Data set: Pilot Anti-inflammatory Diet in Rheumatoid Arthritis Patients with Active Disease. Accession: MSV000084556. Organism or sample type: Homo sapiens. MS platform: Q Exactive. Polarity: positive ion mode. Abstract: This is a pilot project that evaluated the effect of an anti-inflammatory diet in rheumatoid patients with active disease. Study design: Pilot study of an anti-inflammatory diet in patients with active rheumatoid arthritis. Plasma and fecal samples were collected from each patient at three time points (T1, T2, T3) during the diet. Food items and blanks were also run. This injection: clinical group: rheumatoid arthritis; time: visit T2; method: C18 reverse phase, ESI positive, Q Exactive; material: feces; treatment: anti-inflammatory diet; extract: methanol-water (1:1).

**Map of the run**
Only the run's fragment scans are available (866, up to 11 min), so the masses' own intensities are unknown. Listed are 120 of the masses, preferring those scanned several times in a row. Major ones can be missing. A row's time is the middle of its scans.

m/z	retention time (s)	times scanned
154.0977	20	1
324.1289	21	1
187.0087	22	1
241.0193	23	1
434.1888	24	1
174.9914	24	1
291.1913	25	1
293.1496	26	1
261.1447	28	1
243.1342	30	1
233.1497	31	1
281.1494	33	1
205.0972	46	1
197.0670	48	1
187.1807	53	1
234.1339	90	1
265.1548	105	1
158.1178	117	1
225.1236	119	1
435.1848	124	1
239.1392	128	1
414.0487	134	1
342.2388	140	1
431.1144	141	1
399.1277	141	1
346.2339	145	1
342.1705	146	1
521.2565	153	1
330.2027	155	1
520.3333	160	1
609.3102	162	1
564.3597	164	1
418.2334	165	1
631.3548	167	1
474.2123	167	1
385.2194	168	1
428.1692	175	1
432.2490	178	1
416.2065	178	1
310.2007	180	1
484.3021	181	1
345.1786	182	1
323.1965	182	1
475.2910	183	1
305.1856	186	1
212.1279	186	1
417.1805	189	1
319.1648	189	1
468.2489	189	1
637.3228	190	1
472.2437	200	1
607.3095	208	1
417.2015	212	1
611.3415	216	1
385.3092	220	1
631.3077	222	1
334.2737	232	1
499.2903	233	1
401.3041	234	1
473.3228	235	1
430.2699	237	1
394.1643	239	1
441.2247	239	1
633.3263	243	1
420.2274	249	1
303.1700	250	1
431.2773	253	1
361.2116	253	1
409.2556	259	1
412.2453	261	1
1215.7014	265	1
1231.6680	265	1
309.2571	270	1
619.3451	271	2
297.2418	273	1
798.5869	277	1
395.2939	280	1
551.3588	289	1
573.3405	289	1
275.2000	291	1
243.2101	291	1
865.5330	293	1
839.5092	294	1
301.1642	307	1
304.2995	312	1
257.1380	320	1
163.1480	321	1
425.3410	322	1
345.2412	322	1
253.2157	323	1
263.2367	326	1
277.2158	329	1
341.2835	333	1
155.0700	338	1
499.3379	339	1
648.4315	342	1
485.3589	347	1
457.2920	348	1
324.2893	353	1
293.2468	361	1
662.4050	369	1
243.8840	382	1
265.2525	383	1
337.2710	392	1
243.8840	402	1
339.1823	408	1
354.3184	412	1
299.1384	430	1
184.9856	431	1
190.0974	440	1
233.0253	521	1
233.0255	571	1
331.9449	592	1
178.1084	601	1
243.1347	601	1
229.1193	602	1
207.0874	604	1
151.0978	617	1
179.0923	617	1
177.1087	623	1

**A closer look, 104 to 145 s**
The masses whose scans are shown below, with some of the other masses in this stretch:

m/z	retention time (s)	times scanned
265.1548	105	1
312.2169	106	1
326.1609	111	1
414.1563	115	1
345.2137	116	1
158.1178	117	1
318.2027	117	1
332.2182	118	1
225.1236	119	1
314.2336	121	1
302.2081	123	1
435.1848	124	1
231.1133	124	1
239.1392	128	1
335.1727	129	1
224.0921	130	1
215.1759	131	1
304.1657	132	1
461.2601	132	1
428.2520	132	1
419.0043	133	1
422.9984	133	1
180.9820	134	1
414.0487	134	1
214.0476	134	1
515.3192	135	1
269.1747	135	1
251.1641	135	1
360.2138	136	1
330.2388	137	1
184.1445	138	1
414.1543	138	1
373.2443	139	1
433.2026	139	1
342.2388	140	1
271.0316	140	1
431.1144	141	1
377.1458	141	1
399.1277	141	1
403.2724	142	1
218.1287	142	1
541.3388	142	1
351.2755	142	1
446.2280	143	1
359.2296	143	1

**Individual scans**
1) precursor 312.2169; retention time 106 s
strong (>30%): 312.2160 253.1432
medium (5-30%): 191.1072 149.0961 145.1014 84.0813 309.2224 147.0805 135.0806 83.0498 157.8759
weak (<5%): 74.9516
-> C17H30NO4+; most likely C17H30NO4 as [M]+. No structure assigned. (p = 0.77).
Peak formulas, by exact mass:
- 83.0498 C5H7O+
- 84.0813 C5H10N+
- 135.0806 C9H11O+
- 145.1014 C11H13+
- 147.0805 C10H11O+
- 149.0961 C10H13O+
- 253.1432 C14H21O4+ (C3H9N lost)
- 312.2160 C17H30NO4+ precursor

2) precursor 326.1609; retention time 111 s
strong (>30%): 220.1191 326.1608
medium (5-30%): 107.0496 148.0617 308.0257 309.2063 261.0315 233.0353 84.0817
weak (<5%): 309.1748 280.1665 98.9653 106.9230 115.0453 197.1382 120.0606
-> Fragments with one fitting formula: 107.0496 C7H7O+, 84.0817 C5H10N+. Formula candidates: C16H24NO6+, score 0.12. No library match.

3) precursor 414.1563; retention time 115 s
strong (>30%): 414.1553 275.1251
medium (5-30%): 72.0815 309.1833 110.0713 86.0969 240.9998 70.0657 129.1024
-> Fragments with one fitting formula: 129.1024 C6H13N2O+, 110.0713 C5H8N3+, 86.0969 C5H12N+, 72.0815 C4H10N+, 70.0657 C4H8N+. No confident formula. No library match.

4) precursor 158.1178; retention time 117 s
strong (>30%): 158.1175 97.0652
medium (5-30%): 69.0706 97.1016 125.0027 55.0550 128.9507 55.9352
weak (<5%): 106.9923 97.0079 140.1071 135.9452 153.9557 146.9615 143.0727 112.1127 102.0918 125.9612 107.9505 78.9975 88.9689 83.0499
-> Formula candidates: C8H16NO2+, score 0.86. Top candidate: [M+H]+ of C8H15NO2. Assuming C8H16NO2+: peaks explained: 140.1071 C8H14NO+, 112.1127 C7H14N+, 97.1016 C7H13+, 97.0652 C6H9O+, 69.0706 C5H9+, 55.0550 C4H7+. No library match.

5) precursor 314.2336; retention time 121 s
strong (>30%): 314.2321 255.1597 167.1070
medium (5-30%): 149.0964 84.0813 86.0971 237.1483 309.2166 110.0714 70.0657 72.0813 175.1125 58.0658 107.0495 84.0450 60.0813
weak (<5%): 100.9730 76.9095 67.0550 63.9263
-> Fragments with one fitting formula: 110.0714 C5H8N3+, 107.0495 C7H7O+, 86.0971 C5H12N+, 84.0813 C5H10N+, 84.0450 C4H6NO+, 72.0813 C4H10N+, 70.0657 C4H8N+, 67.0550 C5H7+, 60.0813 C3H10N+, 58.0658 C3H8N+. Often a marker: 110.0714 (histidine immonium), 86.0971 (leucine or isoleucine immonium), 84.0813 (lysine or pipecolate immonium); isomers are possible. Formula candidates: C17H32NO4+, score 0.43. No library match.

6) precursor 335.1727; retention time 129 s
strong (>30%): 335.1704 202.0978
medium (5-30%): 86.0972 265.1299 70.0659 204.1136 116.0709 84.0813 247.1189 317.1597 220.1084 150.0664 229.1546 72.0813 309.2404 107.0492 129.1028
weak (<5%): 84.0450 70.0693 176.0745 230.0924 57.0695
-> Fragments with one fitting formula: 129.1028 C6H13N2O+, 116.0709 C5H10NO2+, 107.0492 C7H7O+, 86.0972 C5H12N+, 84.0813 C5H10N+, 84.0450 C4H6NO+, 72.0813 C4H10N+, 70.0659 C4H8N+, 57.0695 C4H9+. Often a marker: 86.0972 (leucine or isoleucine immonium), 84.0813 (lysine or pipecolate immonium), 70.0659 (proline immonium); isomers are possible. No confident formula. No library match.

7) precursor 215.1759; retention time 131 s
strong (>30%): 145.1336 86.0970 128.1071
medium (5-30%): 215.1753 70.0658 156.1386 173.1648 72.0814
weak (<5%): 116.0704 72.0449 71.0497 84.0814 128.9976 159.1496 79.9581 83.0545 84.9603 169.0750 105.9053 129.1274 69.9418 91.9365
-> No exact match. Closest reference: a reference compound, CCC(=O)NCCCCCNC(C)=O ([M+H]+ 201.1598), shifted by +14.0157 (+CH2). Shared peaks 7, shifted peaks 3. So [M+H]+ of C11H22N2O2. Most simply one more CH2 (methylated form or homolog), position undetermined. The scaffold is a hypothesis.
Peak formulas, by exact mass:
- 70.0658 C4H8N+
- 71.0497 C4H7O+
- 72.0449 C3H6NO+
- 72.0814 C4H10N+
- 84.0814 C5H10N+
- 86.0970 C5H12N+
- 116.0704 C5H10NO2+ (C6H13N lost)
- 128.1071 C7H14NO+ (C4H9NO lost)
- 145.1336 C7H17N2O+ (C4H6O lost)
- 156.1386 C9H18NO+ (C2H5NO lost)
- 159.1496 C8H19N2O+ (C3H4O lost)
- 173.1648 C9H21N2O+ (C2H2O lost)
- 215.1753 C11H23N2O2+ precursor

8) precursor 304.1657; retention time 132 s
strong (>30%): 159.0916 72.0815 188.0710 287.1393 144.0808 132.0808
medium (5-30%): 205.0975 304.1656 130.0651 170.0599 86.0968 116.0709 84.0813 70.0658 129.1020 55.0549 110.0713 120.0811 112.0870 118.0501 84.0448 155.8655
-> [M+H]+ of C16H21N3O3; probably Val-trp, CC(C)C(N)C(=O)NC(Cc1c[nH]c2ccccc12)C(=O)O or a near isomer. (p = 0.75).
Peak formulas, by exact mass:
- 55.0549 C4H7+
- 70.0658 C4H8N+
- 72.0815 C4H10N+
- 84.0448 C4H6NO+
- 84.0813 C5H10N+
- 86.0968 C5H12N+
- 110.0713 C5H8N3+
- 112.0870 C5H10N3+
- 116.0709 C5H10NO2+
- 118.0501 C4H8NO3+
- 120.0811 C8H10N+
- 129.1020 C6H13N2O+
- 130.0651 C9H8N+
- 132.0808 C9H10N+
- 144.0808 C10H10N+
- 159.0916 C10H11N2+
- 170.0599 C11H8NO+
- 188.0710 C11H10NO2+
- 205.0975 C11H13N2O2+ (C5H9NO lost)
- 287.1393 C16H19N2O3+ (NH3 lost)
- 304.1656 C16H22N3O3+ precursor

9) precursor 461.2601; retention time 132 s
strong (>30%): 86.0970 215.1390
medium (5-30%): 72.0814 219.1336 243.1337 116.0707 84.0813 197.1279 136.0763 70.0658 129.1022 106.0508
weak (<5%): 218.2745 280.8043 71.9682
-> C20H37N4O8+; most likely C20H36N4O8 as [M+H]+. No structure assigned. (p = 0.97).
Peak formulas, by exact mass:
- 70.0658 C4H8N+
- 72.0814 C4H10N+
- 84.0813 C5H10N+
- 86.0970 C5H12N+
- 106.0508 C3H8NO3+
- 116.0707 C5H10NO2+
- 129.1022 C6H13N2O+
- 136.0763 C8H10NO+
- 197.1279 C10H17N2O2+
- 215.1390 C10H19N2O3+
- 219.1336 C9H19N2O4+
- 243.1337 C11H19N2O4+

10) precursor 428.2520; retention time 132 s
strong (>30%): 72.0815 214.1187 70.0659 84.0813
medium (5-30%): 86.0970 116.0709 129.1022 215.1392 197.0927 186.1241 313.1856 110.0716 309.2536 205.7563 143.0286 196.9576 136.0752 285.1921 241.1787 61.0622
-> C19H34N5O6+; most likely C19H33N5O6 as [M+H]+. No structure assigned. (p = 0.84).
Peak formulas, by exact mass:
- 70.0659 C4H8N+
- 72.0815 C4H10N+
- 84.0813 C5H10N+
- 86.0970 C5H12N+
- 110.0716 C5H8N3+
- 116.0709 C5H10NO2+
- 129.1022 C6H13N2O+
- 136.0752 C8H10NO+
- 186.1241 C8H16N3O2+
- 197.0927 C9H13N2O3+
- 214.1187 C9H16N3O3+
- 215.1392 C10H19N2O3+
- 285.1921 C13H25N4O3+
- 309.2536 C18H33N2O2+

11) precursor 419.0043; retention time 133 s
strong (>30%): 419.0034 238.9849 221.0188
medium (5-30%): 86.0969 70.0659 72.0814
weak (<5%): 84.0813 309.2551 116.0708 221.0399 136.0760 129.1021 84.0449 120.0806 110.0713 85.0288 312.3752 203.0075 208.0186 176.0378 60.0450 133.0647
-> Fragments with one fitting formula: 136.0760 C8H10NO+, 116.0708 C5H10NO2+, 86.0969 C5H12N+, 84.0813 C5H10N+, 72.0814 C4H10N+, 70.0659 C4H8N+. Often a marker: 86.0969 (leucine or isoleucine immonium); isomers are possible. No confident formula. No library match.

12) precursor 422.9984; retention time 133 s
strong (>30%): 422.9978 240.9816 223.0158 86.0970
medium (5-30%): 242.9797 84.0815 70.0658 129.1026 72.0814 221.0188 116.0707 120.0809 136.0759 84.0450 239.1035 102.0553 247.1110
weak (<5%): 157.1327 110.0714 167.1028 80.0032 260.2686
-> Fragments with one fitting formula: 136.0759 C8H10NO+, 129.1026 C6H13N2O+, 120.0809 C8H10N+, 116.0707 C5H10NO2+, 110.0714 C5H8N3+, 102.0553 C4H8NO2+, 86.0970 C5H12N+, 84.0815 C5H10N+, 84.0450 C4H6NO+, 72.0814 C4H10N+, 70.0658 C4H8N+. Often a marker: 136.0759 (tyrosine immonium), 120.0809 (phenylalanine immonium), 86.0970 (leucine or isoleucine immonium); isomers are possible. No confident formula. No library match.

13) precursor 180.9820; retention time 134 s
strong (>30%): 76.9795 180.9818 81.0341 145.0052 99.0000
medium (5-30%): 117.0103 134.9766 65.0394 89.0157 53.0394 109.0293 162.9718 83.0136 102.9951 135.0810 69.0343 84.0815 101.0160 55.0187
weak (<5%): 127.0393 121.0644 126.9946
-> C6H7Cl2O2+; most likely C6H6Cl2O2 as [M+H]+. No structure assigned. (p = 0.82).
Peak formulas, by exact mass:
- 53.0394 C4H5+
- 55.0187 C3H3O+
- 65.0394 C5H5+
- 69.0343 C4H5O+
- 76.9795 C2H2ClO+
- 81.0341 C5H5O+ (CH2Cl2O lost)
- 83.0136 C4H3O2+ (C2H4Cl2 lost)
- 89.0157 C4H6Cl+ (C2HClO2 lost)
- 99.0000 C5H4Cl+ (CH3ClO2 lost)
- 101.0160 C5H6Cl+ (CHClO2 lost)
- 102.9951 C4H4ClO+ (C2H3ClO lost)
- 117.0103 C5H6ClO+ (CHClO lost)
- 134.9766 C5H5Cl2+ (CH2O2 lost)
- 145.0052 C6H6ClO2+ (HCl lost)
- 162.9718 C6H5Cl2O+ (H2O lost)
- 180.9818 C6H7Cl2O2+ precursor
Candidates for C6H6Cl2O2 [M+H]+, with the chance of each:
- 1,6-dichlorohex-3-ene-2,5-dione, O=C(C=CC(=O)CCl)CCl (17%)
- other (83%)

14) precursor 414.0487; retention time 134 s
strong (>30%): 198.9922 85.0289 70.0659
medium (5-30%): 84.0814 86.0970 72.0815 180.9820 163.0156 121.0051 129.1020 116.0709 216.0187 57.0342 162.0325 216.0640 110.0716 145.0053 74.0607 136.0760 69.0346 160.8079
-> The ion is C12H23Cl3NO8+. (p = 0.97).
Peak formulas, by exact mass:
- 57.0342 C3H5O+
- 69.0346 C4H5O+
- 85.0289 C4H5O2+
- 121.0051 C4H6ClO2+
- 145.0053 C6H6ClO2+
- 162.0325 C6H9ClNO2+
- 163.0156 C6H8ClO3+
- 180.9820 C6H7Cl2O2+
- 198.9922 C6H9Cl2O3+
- 216.0187 C6H12Cl2NO3+
- 216.0640 C6H15ClNO5+

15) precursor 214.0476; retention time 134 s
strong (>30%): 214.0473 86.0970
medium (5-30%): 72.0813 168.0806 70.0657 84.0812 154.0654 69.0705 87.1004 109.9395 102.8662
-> Best ion formula, uncertain: C10H9NNaO3+. Another ion of the same compound would help confirm this.

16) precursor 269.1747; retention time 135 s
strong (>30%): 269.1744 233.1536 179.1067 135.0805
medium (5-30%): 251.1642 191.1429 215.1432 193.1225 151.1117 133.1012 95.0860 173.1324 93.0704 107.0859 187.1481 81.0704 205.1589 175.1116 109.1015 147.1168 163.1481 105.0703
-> C15H25O4+; most likely C15H24O4 as [M+H]+. No structure assigned. (p = 0.89).
Peak formulas, by exact mass:
- 81.0704 C6H9+
- 93.0704 C7H9+
- 95.0860 C7H11+
- 105.0703 C8H9+
- 107.0859 C8H11+
- 109.1015 C8H13+
- 133.1012 C10H13+
- 135.0805 C9H11O+
- 147.1168 C11H15+
- 151.1117 C10H15O+
- 163.1481 C12H19+
- 173.1324 C13H17+
- 175.1116 C12H15O+
- 179.1067 C11H15O2+ (C4H10O2 lost)
- 187.1481 C14H19+
- 191.1429 C13H19O+ (C2H6O3 lost)
- 193.1225 C12H17O2+ (C3H8O2 lost)
- 205.1589 C14H21O+ (CH2O2 + H2O lost)
- 215.1432 C15H19O+ (3 H2O lost)
- 233.1536 C15H21O2+ (2 H2O lost)
- 251.1642 C15H23O3+ (H2O lost)
- 269.1744 C15H25O4+ precursor
Candidates for C15H24O4 [M+H]+, with the chance of each:
- Deoxydihydro-artemisinin, CC1CCC2C(C)C(O)OC3OC4(C)CCC1C32O4 (10%)
- CC1CCC2C(C)COC3OC4(C)CCC1C32OO4 (3%)
- other (87%)

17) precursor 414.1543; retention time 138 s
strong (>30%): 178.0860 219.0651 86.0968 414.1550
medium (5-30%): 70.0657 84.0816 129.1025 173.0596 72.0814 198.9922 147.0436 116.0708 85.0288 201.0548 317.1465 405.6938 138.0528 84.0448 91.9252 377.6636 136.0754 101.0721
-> Fragments with one fitting formula: 129.1025 C6H13N2O+, 116.0708 C5H10NO2+, 86.0968 C5H12N+, 85.0288 C4H5O2+, 84.0816 C5H10N+, 84.0448 C4H6NO+, 72.0814 C4H10N+, 70.0657 C4H8N+. Often a marker: 86.0968 (leucine or isoleucine immonium), 84.0816 (lysine or pipecolate immonium), 70.0657 (proline immonium); isomers are possible. No confident formula. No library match.

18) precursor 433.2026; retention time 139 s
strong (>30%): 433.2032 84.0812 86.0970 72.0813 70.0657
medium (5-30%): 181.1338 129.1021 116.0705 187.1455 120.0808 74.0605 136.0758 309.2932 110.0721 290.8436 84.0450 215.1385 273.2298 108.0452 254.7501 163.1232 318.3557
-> Fragments with one fitting formula: 163.1232 C10H15N2+, 136.0758 C8H10NO+, 120.0808 C8H10N+, 116.0705 C5H10NO2+, 108.0452 C6H6NO+, 86.0970 C5H12N+, 84.0812 C5H10N+, 84.0450 C4H6NO+, 74.0605 C3H8NO+, 72.0813 C4H10N+, 70.0657 C4H8N+. Often a marker: 136.0758 (tyrosine immonium), 120.0808 (phenylalanine immonium), 86.0970 (leucine or isoleucine immonium); isomers are possible. No confident formula. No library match.

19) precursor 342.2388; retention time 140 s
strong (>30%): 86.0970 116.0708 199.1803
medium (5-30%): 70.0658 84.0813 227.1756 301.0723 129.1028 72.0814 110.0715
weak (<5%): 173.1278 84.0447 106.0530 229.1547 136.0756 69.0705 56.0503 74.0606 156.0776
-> [M+H]+ of C17H31N3O4; a weak lead is Ile-Ile-Pro, CCC(C)C(N)C(=O)NC(C(=O)N1CCCC1C(=O)O)C(C)CC or something close to it. (p = 0.52).
Peak formulas, by exact mass:
- 69.0705 C5H9+
- 70.0658 C4H8N+
- 72.0814 C4H10N+
- 84.0447 C4H6NO+
- 84.0813 C5H10N+
- 86.0970 C5H12N+
- 110.0715 C5H8N3+
- 116.0708 C5H10NO2+
- 129.1028 C6H13N2O+
- 136.0756 C8H10NO+
- 173.1278 C8H17N2O2+
- 199.1803 C11H23N2O+
- 227.1756 C12H23N2O2+
- 229.1547 C11H21N2O3+
Candidates for C17H31N3O4 [M+H]+, with the chance of each:
- Ile-Ile-Pro, CCC(C)C(N)C(=O)NC(C(=O)N1CCCC1C(=O)O)C(C)CC (25%)
- Ile-Leu-Pro, CCC(C)C(N)C(=O)NC(CC(C)C)C(=O)N1CCCC1C(=O)O (8%)
- Leu-Ile-Pro, CCC(C)C(NC(=O)C(N)CC(C)C)C(=O)N1CCCC1C(=O)O (5%)
- Leu-Leu-Pro, CC(C)CC(N)C(=O)NC(CC(C)C)C(=O)N1CCCC1C(=O)O (5%)
- other (57%)

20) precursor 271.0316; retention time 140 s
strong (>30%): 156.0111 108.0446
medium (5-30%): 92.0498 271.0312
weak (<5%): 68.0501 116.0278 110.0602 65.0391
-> Neutral formula C9H10N4O2S2 ([M+H]+); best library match sulfamethizole, SMILES c1cc(S(=O)(=O)Nc2nnc(C)s2)ccc1N.
Peak formulas, by exact mass:
- 92.0498 C6H6N+
- 108.0446 C6H6NO+
- 110.0602 C6H8NO+
- 116.0278 C3H6N3S+
- 156.0111 C6H6NO2S+
- 271.0312 C9H11N4O2S2+ precursor

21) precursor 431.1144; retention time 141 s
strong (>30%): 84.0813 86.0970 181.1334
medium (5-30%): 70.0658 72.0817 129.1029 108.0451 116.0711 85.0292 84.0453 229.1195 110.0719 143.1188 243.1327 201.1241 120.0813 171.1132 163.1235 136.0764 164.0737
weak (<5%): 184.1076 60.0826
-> Fragments with one fitting formula: 171.1132 C8H15N2O2+, 163.1235 C10H15N2+, 143.1188 C7H15N2O+, 136.0764 C8H10NO+, 129.1029 C6H13N2O+, 120.0813 C8H10N+, 116.0711 C5H10NO2+, 108.0451 C6H6NO+, 86.0970 C5H12N+, 85.0292 C4H5O2+, 84.0813 C5H10N+, 84.0453 C4H6NO+, 70.0658 C4H8N+. Often a marker: 86.0970 (leucine or isoleucine immonium), 84.0813 (lysine or pipecolate immonium), 70.0658 (proline immonium); isomers are possible. No confident formula. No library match.

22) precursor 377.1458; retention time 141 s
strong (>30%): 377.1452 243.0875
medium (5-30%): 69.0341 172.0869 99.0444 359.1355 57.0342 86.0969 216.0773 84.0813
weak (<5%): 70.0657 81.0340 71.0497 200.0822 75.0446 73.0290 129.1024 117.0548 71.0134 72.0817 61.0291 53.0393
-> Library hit: Riboflavin; C17H20N4O6; [M+H]+; Cc1cc2nc3c(=O)[nH]c(=O)nc-3n(CC(O)C(O)C(O)CO)c2cc1C.
Peak formulas, by exact mass:
- 53.0393 C4H5+
- 57.0342 C3H5O+
- 61.0291 C2H5O2+
- 69.0341 C4H5O+
- 71.0134 C3H3O2+
- 71.0497 C4H7O+
- 73.0290 C3H5O2+
- 75.0446 C3H7O2+
- 81.0340 C5H5O+
- 99.0444 C5H7O2+
- 117.0548 C5H9O3+
- 172.0869 C10H10N3+
- 200.0822 C11H10N3O+
- 216.0773 C11H10N3O2+
- 359.1355 C17H19N4O5+ (H2O lost)
- 377.1452 C17H21N4O6+ precursor

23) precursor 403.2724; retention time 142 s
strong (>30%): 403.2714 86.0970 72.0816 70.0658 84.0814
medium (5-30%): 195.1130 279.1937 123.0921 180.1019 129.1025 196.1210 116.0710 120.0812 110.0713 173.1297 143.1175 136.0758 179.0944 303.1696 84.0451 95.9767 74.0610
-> Fragments with one fitting formula: 136.0758 C8H10NO+, 129.1025 C6H13N2O+, 123.0921 C7H11N2+, 120.0812 C8H10N+, 116.0710 C5H10NO2+, 110.0713 C5H8N3+, 86.0970 C5H12N+, 84.0814 C5H10N+, 84.0451 C4H6NO+, 72.0816 C4H10N+, 70.0658 C4H8N+. Often a marker: 120.0812 (phenylalanine immonium), 110.0713 (histidine immonium), 86.0970 (leucine or isoleucine immonium); isomers are possible. No confident formula. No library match.

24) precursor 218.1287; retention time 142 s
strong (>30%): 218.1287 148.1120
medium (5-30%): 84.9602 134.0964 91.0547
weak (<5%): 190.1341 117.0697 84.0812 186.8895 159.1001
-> C12H16N3O+; most likely C12H15N3O as [M+H]+. No structure assigned. (p = 0.98).
Peak formulas, by exact mass:
- 84.0812 C5H10N+
- 91.0547 C7H7+
- 117.0697 C9H9+
- 134.0964 C9H12N+ (C3H4N2O lost)
- 148.1120 C10H14N+ (C2H2N2O lost)
- 190.1341 C11H16N3+ (CO lost)
- 218.1287 C12H16N3O+ precursor

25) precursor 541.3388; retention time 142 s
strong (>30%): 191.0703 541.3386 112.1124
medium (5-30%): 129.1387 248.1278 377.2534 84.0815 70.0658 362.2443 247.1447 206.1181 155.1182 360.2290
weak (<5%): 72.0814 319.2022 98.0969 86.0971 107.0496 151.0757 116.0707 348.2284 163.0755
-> C30H45N4O5+; most likely C30H44N4O5 as [M+H]+. No structure assigned. (p = 0.90).
Peak formulas, by exact mass:
- 70.0658 C4H8N+
- 72.0814 C4H10N+
- 84.0815 C5H10N+
- 86.0971 C5H12N+
- 98.0969 C6H12N+
- 112.1124 C7H14N+
- 129.1387 C7H17N2+
- 155.1182 C8H15N2O+
- 191.0703 C11H11O3+
- 206.1181 C12H16NO2+
- 247.1447 C14H19N2O2+
- 248.1278 C14H18NO3+
- 319.2022 C18H27N2O3+
- 360.2290 C20H30N3O3+
- 362.2443 C20H32N3O3+
- 541.3386 C30H45N4O5+ precursor

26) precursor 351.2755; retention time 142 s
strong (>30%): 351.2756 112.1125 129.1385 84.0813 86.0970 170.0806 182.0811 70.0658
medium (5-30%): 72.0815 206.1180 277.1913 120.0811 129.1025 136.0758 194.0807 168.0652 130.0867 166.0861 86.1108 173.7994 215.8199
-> C19H35N4O2+; most likely C19H34N4O2 as [M+H]+. No structure assigned. (p = 0.70).
Peak formulas, by exact mass:
- 70.0658 C4H8N+
- 72.0815 C4H10N+
- 84.0813 C5H10N+
- 86.0970 C5H12N+
- 112.1125 C7H14N+
- 120.0811 C8H10N+
- 129.1025 C6H13N2O+
- 129.1385 C7H17N2+
- 130.0867 C6H12NO2+
- 136.0758 C8H10NO+
- 166.0861 C9H12NO2+
- 168.0652 C6H8N4O2+•
- 170.0806 C6H10N4O2+•
- 182.0811 C7H10N4O2+•
- 206.1180 C12H16NO2+
- 277.1913 C16H25N2O2+ (C3H10N2 lost)
- 351.2756 C19H35N4O2+ precursor
Candidates for C19H34N4O2 [M+H]+, with the chance of each:
- NCCCNCCCCNCCCNC(=O)CCc1ccc(O)cc1 (41%)
- COc1ccc(CC(=O)NCCCNCCCCNCCCN)cc1 (9%)
- other (50%)

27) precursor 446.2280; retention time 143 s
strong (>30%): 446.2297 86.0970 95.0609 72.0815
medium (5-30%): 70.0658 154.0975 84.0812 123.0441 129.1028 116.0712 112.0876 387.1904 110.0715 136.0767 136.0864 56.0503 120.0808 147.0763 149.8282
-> Best ion formula, uncertain: C23H32N3O6+. Another ion of the same compound would help confirm this. (p = 0.65).
Peak formulas, by exact mass:
- 56.0503 C3H6N+
- 70.0658 C4H8N+
- 72.0815 C4H10N+
- 84.0812 C5H10N+
- 86.0970 C5H12N+
- 95.0609 C5H7N2+
- 110.0715 C5H8N3+
- 112.0876 C5H10N3+
- 116.0712 C5H10NO2+
- 120.0808 C8H10N+
- 123.0441 C7H7O2+
- 129.1028 C6H13N2O+
- 136.0767 C8H10NO+
- 136.0864 C7H10N3+
- 147.0763 C5H11N2O3+
- 154.0975 C7H12N3O+
- 387.1904 C21H27N2O5+ (C2H5NO lost)
- 446.2297 C23H32N3O6+ precursor

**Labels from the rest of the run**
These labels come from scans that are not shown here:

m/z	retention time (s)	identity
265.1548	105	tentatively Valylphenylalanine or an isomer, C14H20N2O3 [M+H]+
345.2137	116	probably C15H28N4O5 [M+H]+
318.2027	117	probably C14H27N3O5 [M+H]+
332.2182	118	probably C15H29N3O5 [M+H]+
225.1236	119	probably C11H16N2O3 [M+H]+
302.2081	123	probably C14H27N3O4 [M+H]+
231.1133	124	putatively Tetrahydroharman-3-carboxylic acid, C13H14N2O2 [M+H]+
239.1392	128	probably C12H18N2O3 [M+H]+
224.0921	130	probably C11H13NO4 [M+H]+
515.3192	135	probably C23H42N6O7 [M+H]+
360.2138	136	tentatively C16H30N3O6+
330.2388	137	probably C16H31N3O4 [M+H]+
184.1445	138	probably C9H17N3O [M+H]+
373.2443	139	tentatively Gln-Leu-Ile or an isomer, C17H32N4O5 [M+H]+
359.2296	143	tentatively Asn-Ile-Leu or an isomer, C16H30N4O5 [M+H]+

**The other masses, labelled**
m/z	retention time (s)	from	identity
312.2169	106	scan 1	probably C17H30NO4 [M]+
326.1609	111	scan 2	unassigned
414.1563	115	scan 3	unassigned
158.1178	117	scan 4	unassigned
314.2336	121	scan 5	unassigned
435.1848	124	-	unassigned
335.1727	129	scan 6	unassigned
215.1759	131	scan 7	probably C11H22N2O2 [M+H]+
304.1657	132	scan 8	likely Val-trp or an isomer, C16H21N3O3 [M+H]+
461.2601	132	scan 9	probably C20H36N4O8 [M+H]+
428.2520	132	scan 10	probably C19H33N5O6 [M+H]+
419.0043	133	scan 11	unassigned
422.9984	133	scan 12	unassigned
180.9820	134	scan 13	probably C6H6Cl2O2 [M+H]+
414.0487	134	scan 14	C12H23Cl3NO8+
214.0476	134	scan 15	tentatively C10H9NNaO3+
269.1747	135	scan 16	probably C15H24O4 [M+H]+
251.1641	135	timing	probably [M+H-H2O]+ of the molecule that gives 269.1747 (C15H24O4)
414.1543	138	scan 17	unassigned
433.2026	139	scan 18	unassigned
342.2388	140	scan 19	tentatively Ile-Ile-Pro or an isomer, C17H31N3O4 [M+H]+
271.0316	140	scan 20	putatively sulfamethizole, C9H10N4O2S2 [M+H]+, often an added standard
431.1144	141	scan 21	unassigned
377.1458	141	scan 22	putatively Riboflavin, C17H20N4O6 [M+H]+
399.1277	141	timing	probably [M+Na]+ of the molecule that gives 377.1458 (putatively Riboflavin)
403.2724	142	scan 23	unassigned
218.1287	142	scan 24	probably C12H15N3O [M+H]+
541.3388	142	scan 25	probably C30H44N4O5 [M+H]+
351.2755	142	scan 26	probably C19H34N4O2 [M+H]+
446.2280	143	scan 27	tentatively C23H32N3O6+

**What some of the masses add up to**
- At 135 s, 2 masses probably come from one molecule, C15H24O4: 269.1747 [M+H]+ and 251.1641 [M+H-H2O]+.
- At 141 s, 2 masses probably come from one molecule, putatively Riboflavin (C17H20N4O6): 377.1458 [M+H]+ and 399.1277 [M+Na]+.